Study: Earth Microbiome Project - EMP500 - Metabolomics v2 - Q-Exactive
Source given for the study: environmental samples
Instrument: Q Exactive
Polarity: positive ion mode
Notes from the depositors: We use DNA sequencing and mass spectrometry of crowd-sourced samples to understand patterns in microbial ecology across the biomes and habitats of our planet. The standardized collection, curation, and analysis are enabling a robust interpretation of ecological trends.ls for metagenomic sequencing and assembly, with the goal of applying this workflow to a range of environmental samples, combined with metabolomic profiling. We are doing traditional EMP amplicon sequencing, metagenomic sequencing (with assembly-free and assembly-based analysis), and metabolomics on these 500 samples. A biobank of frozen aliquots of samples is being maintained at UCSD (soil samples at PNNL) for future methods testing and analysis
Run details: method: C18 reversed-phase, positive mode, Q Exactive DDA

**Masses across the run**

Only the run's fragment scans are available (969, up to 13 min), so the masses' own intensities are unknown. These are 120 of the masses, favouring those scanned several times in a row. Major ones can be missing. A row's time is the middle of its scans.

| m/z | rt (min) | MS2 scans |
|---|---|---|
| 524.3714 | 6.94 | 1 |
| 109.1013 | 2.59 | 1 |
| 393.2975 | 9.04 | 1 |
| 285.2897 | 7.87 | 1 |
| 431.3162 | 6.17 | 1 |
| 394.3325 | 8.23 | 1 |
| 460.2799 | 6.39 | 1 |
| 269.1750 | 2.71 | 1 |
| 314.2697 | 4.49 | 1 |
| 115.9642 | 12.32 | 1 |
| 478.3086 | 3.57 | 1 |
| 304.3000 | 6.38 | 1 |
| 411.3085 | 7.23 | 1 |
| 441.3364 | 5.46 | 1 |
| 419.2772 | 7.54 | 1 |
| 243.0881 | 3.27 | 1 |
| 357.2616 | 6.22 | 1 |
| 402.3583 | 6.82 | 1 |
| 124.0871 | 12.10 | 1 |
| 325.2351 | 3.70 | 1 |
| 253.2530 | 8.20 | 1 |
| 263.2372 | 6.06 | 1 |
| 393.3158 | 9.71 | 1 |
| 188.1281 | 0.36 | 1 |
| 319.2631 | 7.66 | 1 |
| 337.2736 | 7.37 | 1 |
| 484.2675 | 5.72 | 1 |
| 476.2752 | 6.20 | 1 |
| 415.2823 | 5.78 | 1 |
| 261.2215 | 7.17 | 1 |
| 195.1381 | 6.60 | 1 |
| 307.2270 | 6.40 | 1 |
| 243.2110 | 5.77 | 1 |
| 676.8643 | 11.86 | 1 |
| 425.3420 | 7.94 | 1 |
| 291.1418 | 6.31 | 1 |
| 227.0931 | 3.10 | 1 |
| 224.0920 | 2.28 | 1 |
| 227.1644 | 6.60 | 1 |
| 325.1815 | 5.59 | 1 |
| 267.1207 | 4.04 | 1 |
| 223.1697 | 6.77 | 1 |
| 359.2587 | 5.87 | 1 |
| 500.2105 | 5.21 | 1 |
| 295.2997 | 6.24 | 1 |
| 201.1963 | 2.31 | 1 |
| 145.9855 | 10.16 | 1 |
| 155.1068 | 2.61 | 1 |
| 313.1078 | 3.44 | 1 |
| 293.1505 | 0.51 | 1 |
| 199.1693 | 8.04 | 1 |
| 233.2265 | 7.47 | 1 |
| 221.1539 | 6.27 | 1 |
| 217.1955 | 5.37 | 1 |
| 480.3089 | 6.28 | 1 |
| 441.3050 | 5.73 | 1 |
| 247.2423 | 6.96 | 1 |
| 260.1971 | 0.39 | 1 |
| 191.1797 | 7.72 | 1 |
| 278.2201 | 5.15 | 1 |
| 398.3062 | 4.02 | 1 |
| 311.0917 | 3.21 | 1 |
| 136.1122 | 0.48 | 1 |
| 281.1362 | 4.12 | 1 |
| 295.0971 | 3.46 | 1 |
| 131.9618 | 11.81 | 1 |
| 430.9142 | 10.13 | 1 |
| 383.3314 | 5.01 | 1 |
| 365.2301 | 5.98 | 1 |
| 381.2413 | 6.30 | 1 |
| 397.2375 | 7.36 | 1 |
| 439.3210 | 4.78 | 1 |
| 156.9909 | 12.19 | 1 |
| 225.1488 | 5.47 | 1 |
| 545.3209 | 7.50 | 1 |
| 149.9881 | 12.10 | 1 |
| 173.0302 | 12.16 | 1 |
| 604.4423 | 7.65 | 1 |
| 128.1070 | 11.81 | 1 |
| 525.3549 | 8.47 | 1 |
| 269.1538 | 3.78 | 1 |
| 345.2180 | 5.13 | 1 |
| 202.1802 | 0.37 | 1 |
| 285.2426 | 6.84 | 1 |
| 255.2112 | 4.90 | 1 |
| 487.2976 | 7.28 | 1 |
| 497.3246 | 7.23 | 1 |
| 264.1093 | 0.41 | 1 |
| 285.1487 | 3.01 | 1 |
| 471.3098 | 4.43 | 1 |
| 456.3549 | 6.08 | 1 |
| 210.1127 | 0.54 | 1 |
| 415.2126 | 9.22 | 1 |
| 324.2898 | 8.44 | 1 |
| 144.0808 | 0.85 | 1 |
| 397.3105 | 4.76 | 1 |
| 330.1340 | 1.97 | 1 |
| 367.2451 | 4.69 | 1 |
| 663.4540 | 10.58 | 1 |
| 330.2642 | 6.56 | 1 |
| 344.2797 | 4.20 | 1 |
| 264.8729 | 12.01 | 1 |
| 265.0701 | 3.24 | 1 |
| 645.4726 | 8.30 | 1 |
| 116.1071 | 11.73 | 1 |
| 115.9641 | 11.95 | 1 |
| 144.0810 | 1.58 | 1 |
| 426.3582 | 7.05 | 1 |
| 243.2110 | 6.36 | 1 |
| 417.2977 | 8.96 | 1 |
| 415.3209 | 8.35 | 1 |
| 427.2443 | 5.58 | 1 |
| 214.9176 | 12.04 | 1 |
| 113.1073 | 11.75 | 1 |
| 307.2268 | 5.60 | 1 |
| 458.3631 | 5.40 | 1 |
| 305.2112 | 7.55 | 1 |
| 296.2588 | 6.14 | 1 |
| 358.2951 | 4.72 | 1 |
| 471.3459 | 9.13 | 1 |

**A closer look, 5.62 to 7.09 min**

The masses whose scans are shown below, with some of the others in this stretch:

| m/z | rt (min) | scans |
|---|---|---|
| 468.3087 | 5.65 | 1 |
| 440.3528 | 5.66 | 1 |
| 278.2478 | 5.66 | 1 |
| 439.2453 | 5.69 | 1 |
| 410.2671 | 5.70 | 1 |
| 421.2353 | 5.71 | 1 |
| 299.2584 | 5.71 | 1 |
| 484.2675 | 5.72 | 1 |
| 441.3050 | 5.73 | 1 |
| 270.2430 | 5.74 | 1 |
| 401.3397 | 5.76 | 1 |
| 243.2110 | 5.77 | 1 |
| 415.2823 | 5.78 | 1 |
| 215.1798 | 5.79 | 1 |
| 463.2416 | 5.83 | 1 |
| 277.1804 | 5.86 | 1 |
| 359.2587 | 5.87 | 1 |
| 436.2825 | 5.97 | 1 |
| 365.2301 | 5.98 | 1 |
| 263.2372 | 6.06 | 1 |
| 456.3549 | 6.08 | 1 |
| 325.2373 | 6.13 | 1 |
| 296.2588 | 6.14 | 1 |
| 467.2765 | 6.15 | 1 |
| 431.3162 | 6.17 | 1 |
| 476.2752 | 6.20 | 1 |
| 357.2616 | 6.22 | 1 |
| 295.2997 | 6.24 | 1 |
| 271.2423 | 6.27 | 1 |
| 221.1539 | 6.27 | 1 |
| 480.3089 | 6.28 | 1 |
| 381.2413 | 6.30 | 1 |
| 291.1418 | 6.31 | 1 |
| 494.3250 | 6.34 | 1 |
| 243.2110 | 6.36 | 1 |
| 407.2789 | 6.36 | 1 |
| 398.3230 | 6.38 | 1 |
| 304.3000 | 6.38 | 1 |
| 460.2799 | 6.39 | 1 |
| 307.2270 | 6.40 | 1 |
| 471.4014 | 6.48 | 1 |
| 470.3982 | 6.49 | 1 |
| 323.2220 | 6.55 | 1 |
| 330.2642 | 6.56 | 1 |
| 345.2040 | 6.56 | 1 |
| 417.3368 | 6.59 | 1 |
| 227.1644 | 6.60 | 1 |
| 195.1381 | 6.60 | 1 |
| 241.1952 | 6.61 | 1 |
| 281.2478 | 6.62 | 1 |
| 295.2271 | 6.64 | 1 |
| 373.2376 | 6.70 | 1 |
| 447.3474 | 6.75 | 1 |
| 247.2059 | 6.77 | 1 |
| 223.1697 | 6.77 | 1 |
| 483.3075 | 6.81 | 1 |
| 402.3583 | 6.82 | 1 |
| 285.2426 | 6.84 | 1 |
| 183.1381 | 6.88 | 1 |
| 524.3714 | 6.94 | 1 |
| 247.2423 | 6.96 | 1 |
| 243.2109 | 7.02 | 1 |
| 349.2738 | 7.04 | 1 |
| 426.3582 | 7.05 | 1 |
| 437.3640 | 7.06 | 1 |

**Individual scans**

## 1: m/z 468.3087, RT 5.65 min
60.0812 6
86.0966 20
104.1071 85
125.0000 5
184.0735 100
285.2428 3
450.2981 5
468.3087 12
lysophosphatidylcholine; LPC 14:0; C22H46NO7P; [M+H]+. Branching and the place of the chain on the backbone are not determined.
Fragment ions: 60.0812: C3H10N+; 86.0966: C5H12N+; 104.1071: C5H14NO+; 125.0000: C2H6O4P+; 184.0735: C5H15NO4P+; 450.2981: C22H45NO6P+ loss of H2O; 468.3087: C22H47NO7P+ precursor

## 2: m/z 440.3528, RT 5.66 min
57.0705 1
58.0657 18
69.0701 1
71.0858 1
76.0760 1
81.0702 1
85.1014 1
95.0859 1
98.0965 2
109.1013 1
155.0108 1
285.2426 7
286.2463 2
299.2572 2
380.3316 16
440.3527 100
Ion formula probably C29H46NO2+. This ion alone may not settle the call.
Fragment ions: 57.0705: C4H9+; 58.0657: C3H8N+; 71.0858: C5H11+; 76.0760: C3H10NO+; 95.0859: C7H11+; 98.0965: C6H12N+; 380.3316: C27H42N+ loss of C2H4O2; 440.3527: C29H46NO2+ precursor

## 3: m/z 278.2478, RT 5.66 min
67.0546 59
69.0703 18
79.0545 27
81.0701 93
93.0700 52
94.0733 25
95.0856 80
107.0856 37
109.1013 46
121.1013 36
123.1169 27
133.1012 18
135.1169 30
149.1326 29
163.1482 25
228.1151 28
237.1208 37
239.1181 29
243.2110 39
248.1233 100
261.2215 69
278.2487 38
Ion formula C18H32NO+; adduct and structure open.
Fragment ions: 67.0546: C5H7+; 69.0703: C5H9+; 79.0545: C6H7+; 81.0701: C6H9+; 93.0700: C7H9+; 95.0856: C7H11+; 107.0856: C8H11+; 109.1013: C8H13+; 123.1169: C9H15+; 133.1012: C10H13+; 149.1326: C11H17+; 163.1482: C12H19+; 243.2110: C18H27+ loss of H2O + NH3; 261.2215: C18H29O+ loss of NH3; 278.2487: C18H32NO+ precursor

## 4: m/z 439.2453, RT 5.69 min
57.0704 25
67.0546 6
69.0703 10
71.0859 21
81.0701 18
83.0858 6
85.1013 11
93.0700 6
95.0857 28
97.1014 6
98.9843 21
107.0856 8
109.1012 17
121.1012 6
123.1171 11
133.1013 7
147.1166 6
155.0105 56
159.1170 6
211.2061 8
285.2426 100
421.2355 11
A weak lead: LPG 14:0, C20H41O9P, [M+H-H2O]+.
Fragment ions: 57.0704: C4H9+; 67.0546: C5H7+; 69.0703: C5H9+; 71.0859: C5H11+; 81.0701: C6H9+; 83.0858: C6H11+; 85.1013: C6H13+; 93.0700: C7H9+; 95.0857: C7H11+; 97.1014: C7H13+; 98.9843: H4O4P+; 107.0856: C8H11+; 109.1012: C8H13+; 123.1171: C9H15+; 133.1013: C10H13+; 147.1166: C11H15+; 155.0105: C3H8O5P+; 159.1170: C12H15+; 211.2061: C14H27O+; 285.2426: C17H33O3+; 421.2355: C20H38O7P+ loss of H2O

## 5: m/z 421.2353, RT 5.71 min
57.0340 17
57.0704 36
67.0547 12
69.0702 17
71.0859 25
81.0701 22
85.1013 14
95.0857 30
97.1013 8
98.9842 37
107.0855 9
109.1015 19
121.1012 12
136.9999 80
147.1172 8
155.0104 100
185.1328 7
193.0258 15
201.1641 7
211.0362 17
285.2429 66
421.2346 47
Comes out with scan 4, and together they fit one molecule, C20H41O9P, as [M+H-H2O]+ there and [M+H-2H2O]+ here. Likely the lipid LPG 14:0 (C20H41O9P, [M+H-2H2O]+).
Fragment ions: 57.0340: C3H5O+; 57.0704: C4H9+; 67.0547: C5H7+; 69.0702: C5H9+; 71.0859: C5H11+; 81.0701: C6H9+; 85.1013: C6H13+; 95.0857: C7H11+; 97.1013: C7H13+; 98.9842: H4O4P+; 107.0855: C8H11+; 109.1015: C8H13+; 136.9999: C3H6O4P+; 147.1172: C11H15+; 155.0104: C3H8O5P+; 185.1328: C14H17+; 193.0258: C6H10O5P+; 201.1641: C15H21+; 211.0362: C6H12O6P+; 285.2429: C17H33O3+; 421.2346: C20H38O7P+ precursor

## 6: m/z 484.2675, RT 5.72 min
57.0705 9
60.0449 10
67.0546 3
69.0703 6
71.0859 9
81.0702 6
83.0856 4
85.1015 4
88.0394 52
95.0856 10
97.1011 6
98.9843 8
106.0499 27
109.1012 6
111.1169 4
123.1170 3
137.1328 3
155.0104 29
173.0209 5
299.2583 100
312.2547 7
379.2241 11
A weak lead: LPS 15:0, C21H42NO9P, [M+H]+.
Fragment ions: 57.0705: C4H9+; 60.0449: C2H6NO+; 69.0703: C5H9+; 71.0859: C5H11+; 81.0702: C6H9+; 85.1015: C6H13+; 88.0394: C3H6NO2+; 95.0856: C7H11+; 97.1011: C7H13+; 98.9843: H4O4P+; 106.0499: C3H8NO3+; 109.1012: C8H13+; 111.1169: C8H15+; 155.0104: C3H8O5P+; 173.0209: C3H10O6P+; 299.2583: C18H35O3+; 379.2241: C18H36O6P+

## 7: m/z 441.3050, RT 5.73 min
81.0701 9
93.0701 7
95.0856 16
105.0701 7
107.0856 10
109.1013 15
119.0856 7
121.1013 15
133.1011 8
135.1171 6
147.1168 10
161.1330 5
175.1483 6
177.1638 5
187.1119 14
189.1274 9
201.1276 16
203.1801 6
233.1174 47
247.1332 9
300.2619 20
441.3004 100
Small ions: 161.1330 C12H17+, 147.1168 C11H15+, 133.1011 C10H13+, 119.0856 C9H11+, 109.1013 C8H13+, 107.0856 C8H11+, 105.0701 C8H9+, 95.0856 C7H11+, 93.0701 C7H9+, 81.0701 C6H9+. No formula scored well. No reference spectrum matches.

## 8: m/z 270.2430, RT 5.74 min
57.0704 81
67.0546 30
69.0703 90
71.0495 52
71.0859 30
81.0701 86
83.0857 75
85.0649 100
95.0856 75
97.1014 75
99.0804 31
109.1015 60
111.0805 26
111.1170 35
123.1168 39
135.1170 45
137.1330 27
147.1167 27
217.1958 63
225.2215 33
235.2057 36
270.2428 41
Ion formula C16H32NO2+; adduct and structure open.
Fragment ions: 57.0704: C4H9+; 67.0546: C5H7+; 69.0703: C5H9+; 71.0495: C4H7O+; 71.0859: C5H11+; 81.0701: C6H9+; 83.0857: C6H11+; 85.0649: C5H9O+; 95.0856: C7H11+; 97.1014: C7H13+; 99.0804: C6H11O+; 109.1015: C8H13+; 111.0805: C7H11O+; 111.1170: C8H15+; 123.1168: C9H15+; 137.1330: C10H17+; 147.1167: C11H15+; 217.1958: C16H25+ loss of 2 H2O + NH3; 225.2215: C15H29O+ loss of CH3NO; 235.2057: C16H27O+ loss of H2O + NH3; 270.2428: C16H32NO2+ precursor

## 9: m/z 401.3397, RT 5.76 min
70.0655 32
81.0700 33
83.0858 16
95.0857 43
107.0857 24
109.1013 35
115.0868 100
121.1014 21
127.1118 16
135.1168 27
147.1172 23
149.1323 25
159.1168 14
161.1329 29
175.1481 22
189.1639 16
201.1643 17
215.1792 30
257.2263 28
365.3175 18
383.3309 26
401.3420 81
Precursor loses 2 H2O to 365.3175. Small ions: 161.1329 C12H17+, 159.1168 C12H15+, 149.1323 C11H17+, 147.1172 C11H15+, 127.1118 C8H15O+, 115.0868 C5H11N2O+, 109.1013 C8H13+, 107.0857 C8H11+, 95.0857 C7H11+, 83.0858 C6H11+, 81.0700 C6H9+, 70.0655 C4H8N+. Possible markers: 70.0655 (proline immonium). No formula scored well. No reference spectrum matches.

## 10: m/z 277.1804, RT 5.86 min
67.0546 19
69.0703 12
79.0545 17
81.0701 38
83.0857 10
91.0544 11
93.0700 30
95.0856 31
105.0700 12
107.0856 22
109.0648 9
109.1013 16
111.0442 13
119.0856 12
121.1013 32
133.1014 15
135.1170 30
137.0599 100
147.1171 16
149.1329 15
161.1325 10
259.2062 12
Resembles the [M+H]+ spectrum of 4,4a-Dimethyl-6-prop-1-en-2-yl-1,3,4,5,6,7-hexahydronaphthalen-2-one (C=C(C)C1CC=C2CC(=O)CC(C)C2(C)C1, m/z 219.1743); the precursor differs by +C2H2O2. 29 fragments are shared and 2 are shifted. Ion C17H25O3+, neutral C17H24O3. The formula is firmer than the structure.
Fragment ions: 67.0546: C5H7+; 69.0703: C5H9+; 79.0545: C6H7+; 81.0701: C6H9+; 83.0857: C6H11+; 91.0544: C7H7+; 93.0700: C7H9+; 95.0856: C7H11+; 105.0700: C8H9+; 107.0856: C8H11+; 109.0648: C7H9O+; 109.1013: C8H13+; 111.0442: C6H7O2+; 119.0856: C9H11+; 133.1014: C10H13+; 137.0599: C8H9O2+; 149.1329: C11H17+; 161.1325: C12H17+

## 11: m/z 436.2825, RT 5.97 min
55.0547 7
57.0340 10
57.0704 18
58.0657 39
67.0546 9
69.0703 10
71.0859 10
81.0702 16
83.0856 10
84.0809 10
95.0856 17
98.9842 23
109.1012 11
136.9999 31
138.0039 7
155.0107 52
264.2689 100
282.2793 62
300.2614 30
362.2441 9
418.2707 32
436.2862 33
Ion formula probably C21H43NO6P+.
Fragment ions: 55.0547: C4H7+; 57.0340: C3H5O+; 57.0704: C4H9+; 58.0657: C3H8N+; 67.0546: C5H7+; 69.0703: C5H9+; 71.0859: C5H11+; 81.0702: C6H9+; 83.0856: C6H11+; 84.0809: C5H10N+; 95.0856: C7H11+; 98.9842: H4O4P+; 109.1012: C8H13+; 136.9999: C3H6O4P+; 155.0107: C3H8O5P+; 264.2689: C18H34N+; 282.2793: C18H36NO+; 436.2862: C21H43NO6P+ precursor

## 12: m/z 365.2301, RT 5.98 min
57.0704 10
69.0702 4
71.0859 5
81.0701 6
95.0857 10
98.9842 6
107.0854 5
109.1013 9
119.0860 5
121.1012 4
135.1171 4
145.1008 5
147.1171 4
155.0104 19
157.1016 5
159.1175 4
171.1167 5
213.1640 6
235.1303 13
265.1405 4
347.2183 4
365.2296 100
Ion formula C19H34NaO5+; adduct and structure open. This ion alone may not settle the call.
Fragment ions: 57.0704: C4H9+; 69.0702: C5H9+; 71.0859: C5H11+; 81.0701: C6H9+; 95.0857: C7H11+; 107.0854: C8H11+; 109.1013: C8H13+; 119.0860: C9H11+; 145.1008: C11H13+; 147.1171: C11H15+; 157.1016: C12H13+; 159.1175: C12H15+; 171.1167: C13H15+; 213.1640: C16H21+; 235.1303: C12H20NaO3+; 265.1405: C13H22NaO4+; 365.2296: C19H34NaO5+ precursor

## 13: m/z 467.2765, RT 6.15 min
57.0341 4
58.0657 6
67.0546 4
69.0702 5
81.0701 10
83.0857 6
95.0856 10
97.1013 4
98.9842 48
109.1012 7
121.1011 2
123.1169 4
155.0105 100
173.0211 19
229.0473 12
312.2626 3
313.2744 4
Likely formula C22H43O8P ([M+H]+, ion C22H44O8P+). Likely class: Glycerophospholipids.
Fragment ions: 57.0341: C3H5O+; 69.0702: C5H9+; 81.0701: C6H9+; 83.0857: C6H11+; 95.0856: C7H11+; 98.9842: H4O4P+; 109.1012: C8H13+; 155.0105: C3H8O5P+; 173.0211: C3H10O6P+; 229.0473: C6H14O7P+

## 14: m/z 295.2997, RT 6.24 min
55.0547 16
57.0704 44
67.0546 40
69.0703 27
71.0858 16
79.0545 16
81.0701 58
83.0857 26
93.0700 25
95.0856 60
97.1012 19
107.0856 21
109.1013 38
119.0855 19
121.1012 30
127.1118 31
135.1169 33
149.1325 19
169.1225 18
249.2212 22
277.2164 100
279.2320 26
Ion formula probably C20H39O+. This spectrum alone may not be enough to confirm it.
Fragment ions: 55.0547: C4H7+; 57.0704: C4H9+; 67.0546: C5H7+; 69.0703: C5H9+; 71.0858: C5H11+; 79.0545: C6H7+; 81.0701: C6H9+; 83.0857: C6H11+; 93.0700: C7H9+; 95.0856: C7H11+; 97.1012: C7H13+; 107.0856: C8H11+; 109.1013: C8H13+; 127.1118: C8H15O+; 149.1325: C11H17+

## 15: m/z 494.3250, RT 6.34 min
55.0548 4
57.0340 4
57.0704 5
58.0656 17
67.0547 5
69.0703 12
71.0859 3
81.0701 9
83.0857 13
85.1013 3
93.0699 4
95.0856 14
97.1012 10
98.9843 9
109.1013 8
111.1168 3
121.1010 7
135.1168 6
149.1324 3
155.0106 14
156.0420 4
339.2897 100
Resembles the [M+H]+ spectrum of LPE 18:1 (m/z 480.3085); the precursor differs by +CH2. 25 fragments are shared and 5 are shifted. Formula C24H48NO7P, [M+H]+. Suggests one more CH2 (methylated form or homolog). The formula is firmer than the structure.
Fragment ions: 55.0548: C4H7+; 57.0340: C3H5O+; 57.0704: C4H9+; 67.0547: C5H7+; 69.0703: C5H9+; 71.0859: C5H11+; 81.0701: C6H9+; 83.0857: C6H11+; 85.1013: C6H13+; 93.0699: C7H9+; 95.0856: C7H11+; 97.1012: C7H13+; 98.9843: H4O4P+; 109.1013: C8H13+; 111.1168: C8H15+; 149.1324: C11H17+; 155.0106: C3H8O5P+; 156.0420: C3H11NO4P+; 339.2897: C21H39O3+

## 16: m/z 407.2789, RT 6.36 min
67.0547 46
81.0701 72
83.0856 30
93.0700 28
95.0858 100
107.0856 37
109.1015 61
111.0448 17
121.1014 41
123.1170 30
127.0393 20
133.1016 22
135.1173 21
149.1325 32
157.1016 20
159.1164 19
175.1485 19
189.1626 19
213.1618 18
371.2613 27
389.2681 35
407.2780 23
Ion formula probably C24H39O5+.
Fragment ions: 67.0547: C5H7+; 81.0701: C6H9+; 83.0856: C6H11+; 93.0700: C7H9+; 95.0858: C7H11+; 107.0856: C8H11+; 109.1015: C8H13+; 111.0448: C6H7O2+; 123.1170: C9H15+; 127.0393: C6H7O3+; 133.1016: C10H13+; 149.1325: C11H17+; 157.1016: C12H13+; 159.1164: C12H15+; 175.1485: C13H19+; 389.2681: C24H37O4+ loss of H2O; 407.2780: C24H39O5+ precursor

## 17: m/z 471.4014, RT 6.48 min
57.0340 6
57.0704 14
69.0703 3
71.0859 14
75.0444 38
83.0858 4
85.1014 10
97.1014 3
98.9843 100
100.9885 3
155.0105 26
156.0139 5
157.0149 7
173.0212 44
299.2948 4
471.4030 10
Ion formula probably C23H55N2O7+. This ion alone may not settle the call. Much of the strong signal is not assigned to this ion.

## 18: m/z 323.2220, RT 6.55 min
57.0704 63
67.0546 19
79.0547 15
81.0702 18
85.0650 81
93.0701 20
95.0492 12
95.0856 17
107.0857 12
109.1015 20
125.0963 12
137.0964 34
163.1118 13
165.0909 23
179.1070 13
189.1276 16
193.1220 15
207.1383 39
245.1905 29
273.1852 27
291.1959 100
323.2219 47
A weak lead: FA 18:4;O2 methyl ester, C19H30O4, [M+H]+.
Fragment ions: 57.0704: C4H9+; 67.0546: C5H7+; 79.0547: C6H7+; 81.0702: C6H9+; 85.0650: C5H9O+; 93.0701: C7H9+; 95.0492: C6H7O+; 95.0856: C7H11+; 107.0857: C8H11+; 109.1015: C8H13+; 125.0963: C8H13O+; 137.0964: C9H13O+; 163.1118: C11H15O+; 165.0909: C10H13O2+; 179.1070: C11H15O2+; 189.1276: C13H17O+; 193.1220: C12H17O2+; 207.1383: C13H19O2+; 245.1905: C17H25O+ loss of C2H6O3; 273.1852: C18H25O2+; 291.1959: C18H27O3+ loss of CH4O; 323.2219: C19H31O4+ precursor

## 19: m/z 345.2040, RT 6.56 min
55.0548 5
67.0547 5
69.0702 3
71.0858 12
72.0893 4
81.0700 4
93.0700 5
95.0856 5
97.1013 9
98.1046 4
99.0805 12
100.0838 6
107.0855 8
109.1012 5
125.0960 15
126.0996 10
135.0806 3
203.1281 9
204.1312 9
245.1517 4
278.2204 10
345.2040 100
Elutes with scan 18, and together they fit one molecule, C19H30O4, as [M+H]+ there and [M+Na]+ here. That would make the ion C19H30NaO4+.
Fragment ions: 55.0548: C4H7+; 67.0547: C5H7+; 69.0702: C5H9+; 71.0858: C5H11+; 81.0700: C6H9+; 93.0700: C7H9+; 95.0856: C7H11+; 97.1013: C7H13+; 99.0805: C6H11O+; 107.0855: C8H11+; 109.1012: C8H13+; 125.0960: C8H13O+; 135.0806: C9H11O+; 203.1281: C10H19O4+; 245.1517: C14H22NaO2+; 345.2040: C19H30NaO4+ precursor

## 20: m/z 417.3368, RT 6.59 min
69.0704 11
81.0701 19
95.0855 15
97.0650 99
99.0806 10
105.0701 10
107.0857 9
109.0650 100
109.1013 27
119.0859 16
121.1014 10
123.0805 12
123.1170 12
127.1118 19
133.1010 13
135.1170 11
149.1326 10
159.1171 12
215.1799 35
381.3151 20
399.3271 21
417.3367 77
Level 3: related to the [M+H]+ ion of testosterone enanthate, CCCCCCC(=O)OC1CCC2C3CCC4=CC(=O)CCC4(C)C3CCC12C, with +CH4 (+16.0313 Da). 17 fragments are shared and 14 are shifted. Likely C27H44O3, observed as [M+H]+. The formula is firmer than the structure.
Fragment ions: 69.0704: C5H9+; 81.0701: C6H9+; 95.0855: C7H11+; 97.0650: C6H9O+; 99.0806: C6H11O+; 105.0701: C8H9+; 107.0857: C8H11+; 109.0650: C7H9O+; 109.1013: C8H13+; 119.0859: C9H11+; 123.0805: C8H11O+; 123.1170: C9H15+; 133.1010: C10H13+; 149.1326: C11H17+; 159.1171: C12H15+; 417.3367: C27H45O3+ precursor

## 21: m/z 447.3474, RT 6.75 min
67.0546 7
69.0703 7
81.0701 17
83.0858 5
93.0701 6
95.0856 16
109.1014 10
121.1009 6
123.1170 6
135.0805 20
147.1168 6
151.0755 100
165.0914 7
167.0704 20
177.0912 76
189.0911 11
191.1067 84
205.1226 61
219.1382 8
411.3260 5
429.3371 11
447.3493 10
Ion formula C28H47O4+; adduct and structure open. Likely class: Prenol lipids.
Fragment ions: 67.0546: C5H7+; 69.0703: C5H9+; 81.0701: C6H9+; 83.0858: C6H11+; 93.0701: C7H9+; 95.0856: C7H11+; 109.1014: C8H13+; 123.1170: C9H15+; 135.0805: C9H11O+; 147.1168: C11H15+; 151.0755: C9H11O2+; 165.0914: C10H13O2+; 167.0704: C9H11O3+; 177.0912: C11H13O2+; 189.0911: C12H13O2+; 191.1067: C12H15O2+; 205.1226: C13H17O2+; 219.1382: C14H19O2+; 411.3260: C28H43O2+ loss of 2 H2O; 429.3371: C28H45O3+ loss of H2O; 447.3493: C28H47O4+ precursor

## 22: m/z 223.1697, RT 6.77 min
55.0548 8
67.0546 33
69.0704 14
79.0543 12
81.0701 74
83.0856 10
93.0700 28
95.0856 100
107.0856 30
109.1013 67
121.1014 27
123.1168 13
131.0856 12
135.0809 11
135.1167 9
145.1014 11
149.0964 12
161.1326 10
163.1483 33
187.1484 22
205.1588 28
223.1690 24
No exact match. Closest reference: b-Caryophyllene oxide, C=C1CCC2OC2(C)CCC2C1CC2(C)C ([M+H]+ 221.1900), shifted by +1.9793 (+O -CH2). (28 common, 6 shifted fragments) So [M+H]+ of C14H22O2. The link is tentative.
Fragment ions: 55.0548: C4H7+; 67.0546: C5H7+; 69.0704: C5H9+; 79.0543: C6H7+; 81.0701: C6H9+; 83.0856: C6H11+; 93.0700: C7H9+; 95.0856: C7H11+; 107.0856: C8H11+; 109.1013: C8H13+; 123.1168: C9H15+; 135.0809: C9H11O+ loss of C5H12O; 145.1014: C11H13+; 149.0964: C10H13O+ loss of C4H10O; 161.1326: C12H17+ loss of C2H6O2; 163.1483: C12H19+ loss of C2H4O2; 205.1588: C14H21O+ loss of H2O; 223.1690: C14H23O2+ precursor

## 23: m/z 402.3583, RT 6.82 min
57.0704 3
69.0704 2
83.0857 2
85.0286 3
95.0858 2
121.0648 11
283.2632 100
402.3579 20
Ion formula C23H48NO4+; adduct and structure open.
Fragment ions: 121.0648: C8H9O+; 283.2632: C18H35O2+; 402.3579: C23H48NO4+ precursor

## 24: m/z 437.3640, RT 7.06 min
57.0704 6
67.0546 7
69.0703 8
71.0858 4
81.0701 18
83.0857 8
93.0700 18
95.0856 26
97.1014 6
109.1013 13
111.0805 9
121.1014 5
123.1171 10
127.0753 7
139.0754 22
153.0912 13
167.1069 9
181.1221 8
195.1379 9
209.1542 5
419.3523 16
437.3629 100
Ion formula C27H49O4+; adduct and structure open.
Fragment ions: 57.0704: C4H9+; 67.0546: C5H7+; 69.0703: C5H9+; 71.0858: C5H11+; 81.0701: C6H9+; 83.0857: C6H11+; 93.0700: C7H9+; 95.0856: C7H11+; 97.1014: C7H13+; 109.1013: C8H13+; 111.0805: C7H11O+; 123.1171: C9H15+; 127.0753: C7H11O2+; 139.0754: C8H11O2+; 153.0912: C9H13O2+; 167.1069: C10H15O2+; 181.1221: C11H17O2+; 195.1379: C12H19O2+; 209.1542: C13H21O2+; 419.3523: C27H47O3+ loss of H2O; 437.3629: C27H49O4+ precursor

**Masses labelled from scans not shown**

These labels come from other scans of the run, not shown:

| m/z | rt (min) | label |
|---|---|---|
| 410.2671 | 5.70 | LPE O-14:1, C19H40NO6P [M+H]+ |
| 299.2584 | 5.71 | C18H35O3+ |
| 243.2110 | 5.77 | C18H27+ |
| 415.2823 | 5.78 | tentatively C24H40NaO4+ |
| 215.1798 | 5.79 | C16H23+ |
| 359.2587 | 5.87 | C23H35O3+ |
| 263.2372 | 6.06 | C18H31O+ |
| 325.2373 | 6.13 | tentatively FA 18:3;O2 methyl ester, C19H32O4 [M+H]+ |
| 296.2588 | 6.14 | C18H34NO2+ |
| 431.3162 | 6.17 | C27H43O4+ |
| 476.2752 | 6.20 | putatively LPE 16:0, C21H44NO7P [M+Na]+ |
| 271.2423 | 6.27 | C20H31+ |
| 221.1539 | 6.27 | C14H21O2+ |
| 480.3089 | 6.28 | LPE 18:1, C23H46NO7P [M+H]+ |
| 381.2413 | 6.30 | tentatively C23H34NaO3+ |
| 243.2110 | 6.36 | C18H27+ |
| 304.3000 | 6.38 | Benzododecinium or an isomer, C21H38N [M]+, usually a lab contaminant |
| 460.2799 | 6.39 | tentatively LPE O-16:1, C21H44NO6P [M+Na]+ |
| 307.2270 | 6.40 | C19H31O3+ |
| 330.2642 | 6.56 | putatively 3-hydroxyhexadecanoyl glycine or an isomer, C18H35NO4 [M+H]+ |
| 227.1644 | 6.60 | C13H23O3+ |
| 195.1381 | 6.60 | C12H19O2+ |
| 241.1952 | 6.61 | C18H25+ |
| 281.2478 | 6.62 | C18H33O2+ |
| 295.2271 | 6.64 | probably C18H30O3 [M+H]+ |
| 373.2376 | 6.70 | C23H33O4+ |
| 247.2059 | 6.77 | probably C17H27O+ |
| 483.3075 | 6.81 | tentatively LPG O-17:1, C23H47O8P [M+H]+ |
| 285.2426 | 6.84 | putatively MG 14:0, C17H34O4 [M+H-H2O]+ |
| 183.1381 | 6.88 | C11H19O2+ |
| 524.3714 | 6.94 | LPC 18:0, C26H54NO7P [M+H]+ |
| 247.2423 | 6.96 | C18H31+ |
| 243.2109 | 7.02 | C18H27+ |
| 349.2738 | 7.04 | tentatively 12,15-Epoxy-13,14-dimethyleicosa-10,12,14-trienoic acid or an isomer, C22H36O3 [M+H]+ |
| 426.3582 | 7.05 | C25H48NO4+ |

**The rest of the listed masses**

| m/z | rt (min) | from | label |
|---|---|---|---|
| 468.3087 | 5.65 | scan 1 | LPC 14:0, C22H46NO7P [M+H]+ |
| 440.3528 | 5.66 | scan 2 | tentatively C29H46NO2+ |
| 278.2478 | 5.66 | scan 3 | C18H32NO+ |
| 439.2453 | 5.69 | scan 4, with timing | probably [M+H-H2O]+ of the molecule that gives 421.2353 (likely LPG 14:0) |
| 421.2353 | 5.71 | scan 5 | likely LPG 14:0, C20H41O9P [M+H-2H2O]+ |
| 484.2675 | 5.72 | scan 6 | tentatively LPS 15:0, C21H42NO9P [M+H]+ |
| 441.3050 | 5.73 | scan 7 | not assigned |
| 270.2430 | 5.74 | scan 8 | C16H32NO2+ |
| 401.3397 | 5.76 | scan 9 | not assigned |
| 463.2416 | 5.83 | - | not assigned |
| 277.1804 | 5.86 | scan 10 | probably C17H24O3 [M+H]+ |
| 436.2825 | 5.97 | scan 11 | tentatively C21H43NO6P+ |
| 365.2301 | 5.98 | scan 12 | probably C19H34NaO5+ |
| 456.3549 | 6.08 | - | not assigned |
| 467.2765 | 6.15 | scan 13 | probably C22H43O8P [M+H]+ |
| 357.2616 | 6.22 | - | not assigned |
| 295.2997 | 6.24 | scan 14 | tentatively C20H39O+ |
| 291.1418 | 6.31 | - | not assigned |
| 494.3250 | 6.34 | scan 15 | probably C24H48NO7P [M+H]+ |
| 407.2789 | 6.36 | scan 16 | tentatively C24H39O5+ |
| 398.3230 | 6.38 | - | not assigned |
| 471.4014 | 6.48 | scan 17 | tentatively C23H55N2O7+ (the spectrum may be mixed) |
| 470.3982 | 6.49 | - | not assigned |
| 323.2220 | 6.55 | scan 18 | tentatively FA 18:4;O2 methyl ester, C19H30O4 [M+H]+ |
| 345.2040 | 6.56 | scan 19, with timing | probably [M+Na]+ of the molecule that gives 323.2220 (tentatively FA 18:4;O2 methyl ester) |
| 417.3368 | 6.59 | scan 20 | probably C27H44O3 [M+H]+ |
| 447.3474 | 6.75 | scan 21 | C28H47O4+ |
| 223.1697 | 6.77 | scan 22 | probably C14H22O2 [M+H]+ |
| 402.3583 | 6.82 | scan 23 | C23H48NO4+ |
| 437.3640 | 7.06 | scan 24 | C27H49O4+ |

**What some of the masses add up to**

- At 5.71 min, 2 masses probably come from one molecule, likely LPG 14:0 (C20H41O9P): 421.2353 [M+H-2H2O]+ and 439.2453 [M+H-H2O]+.
- At 6.55 min, 2 masses probably come from one molecule, tentatively FA 18:4;O2 methyl ester (C19H30O4): 323.2220 [M+H]+ and 345.2040 [M+Na]+.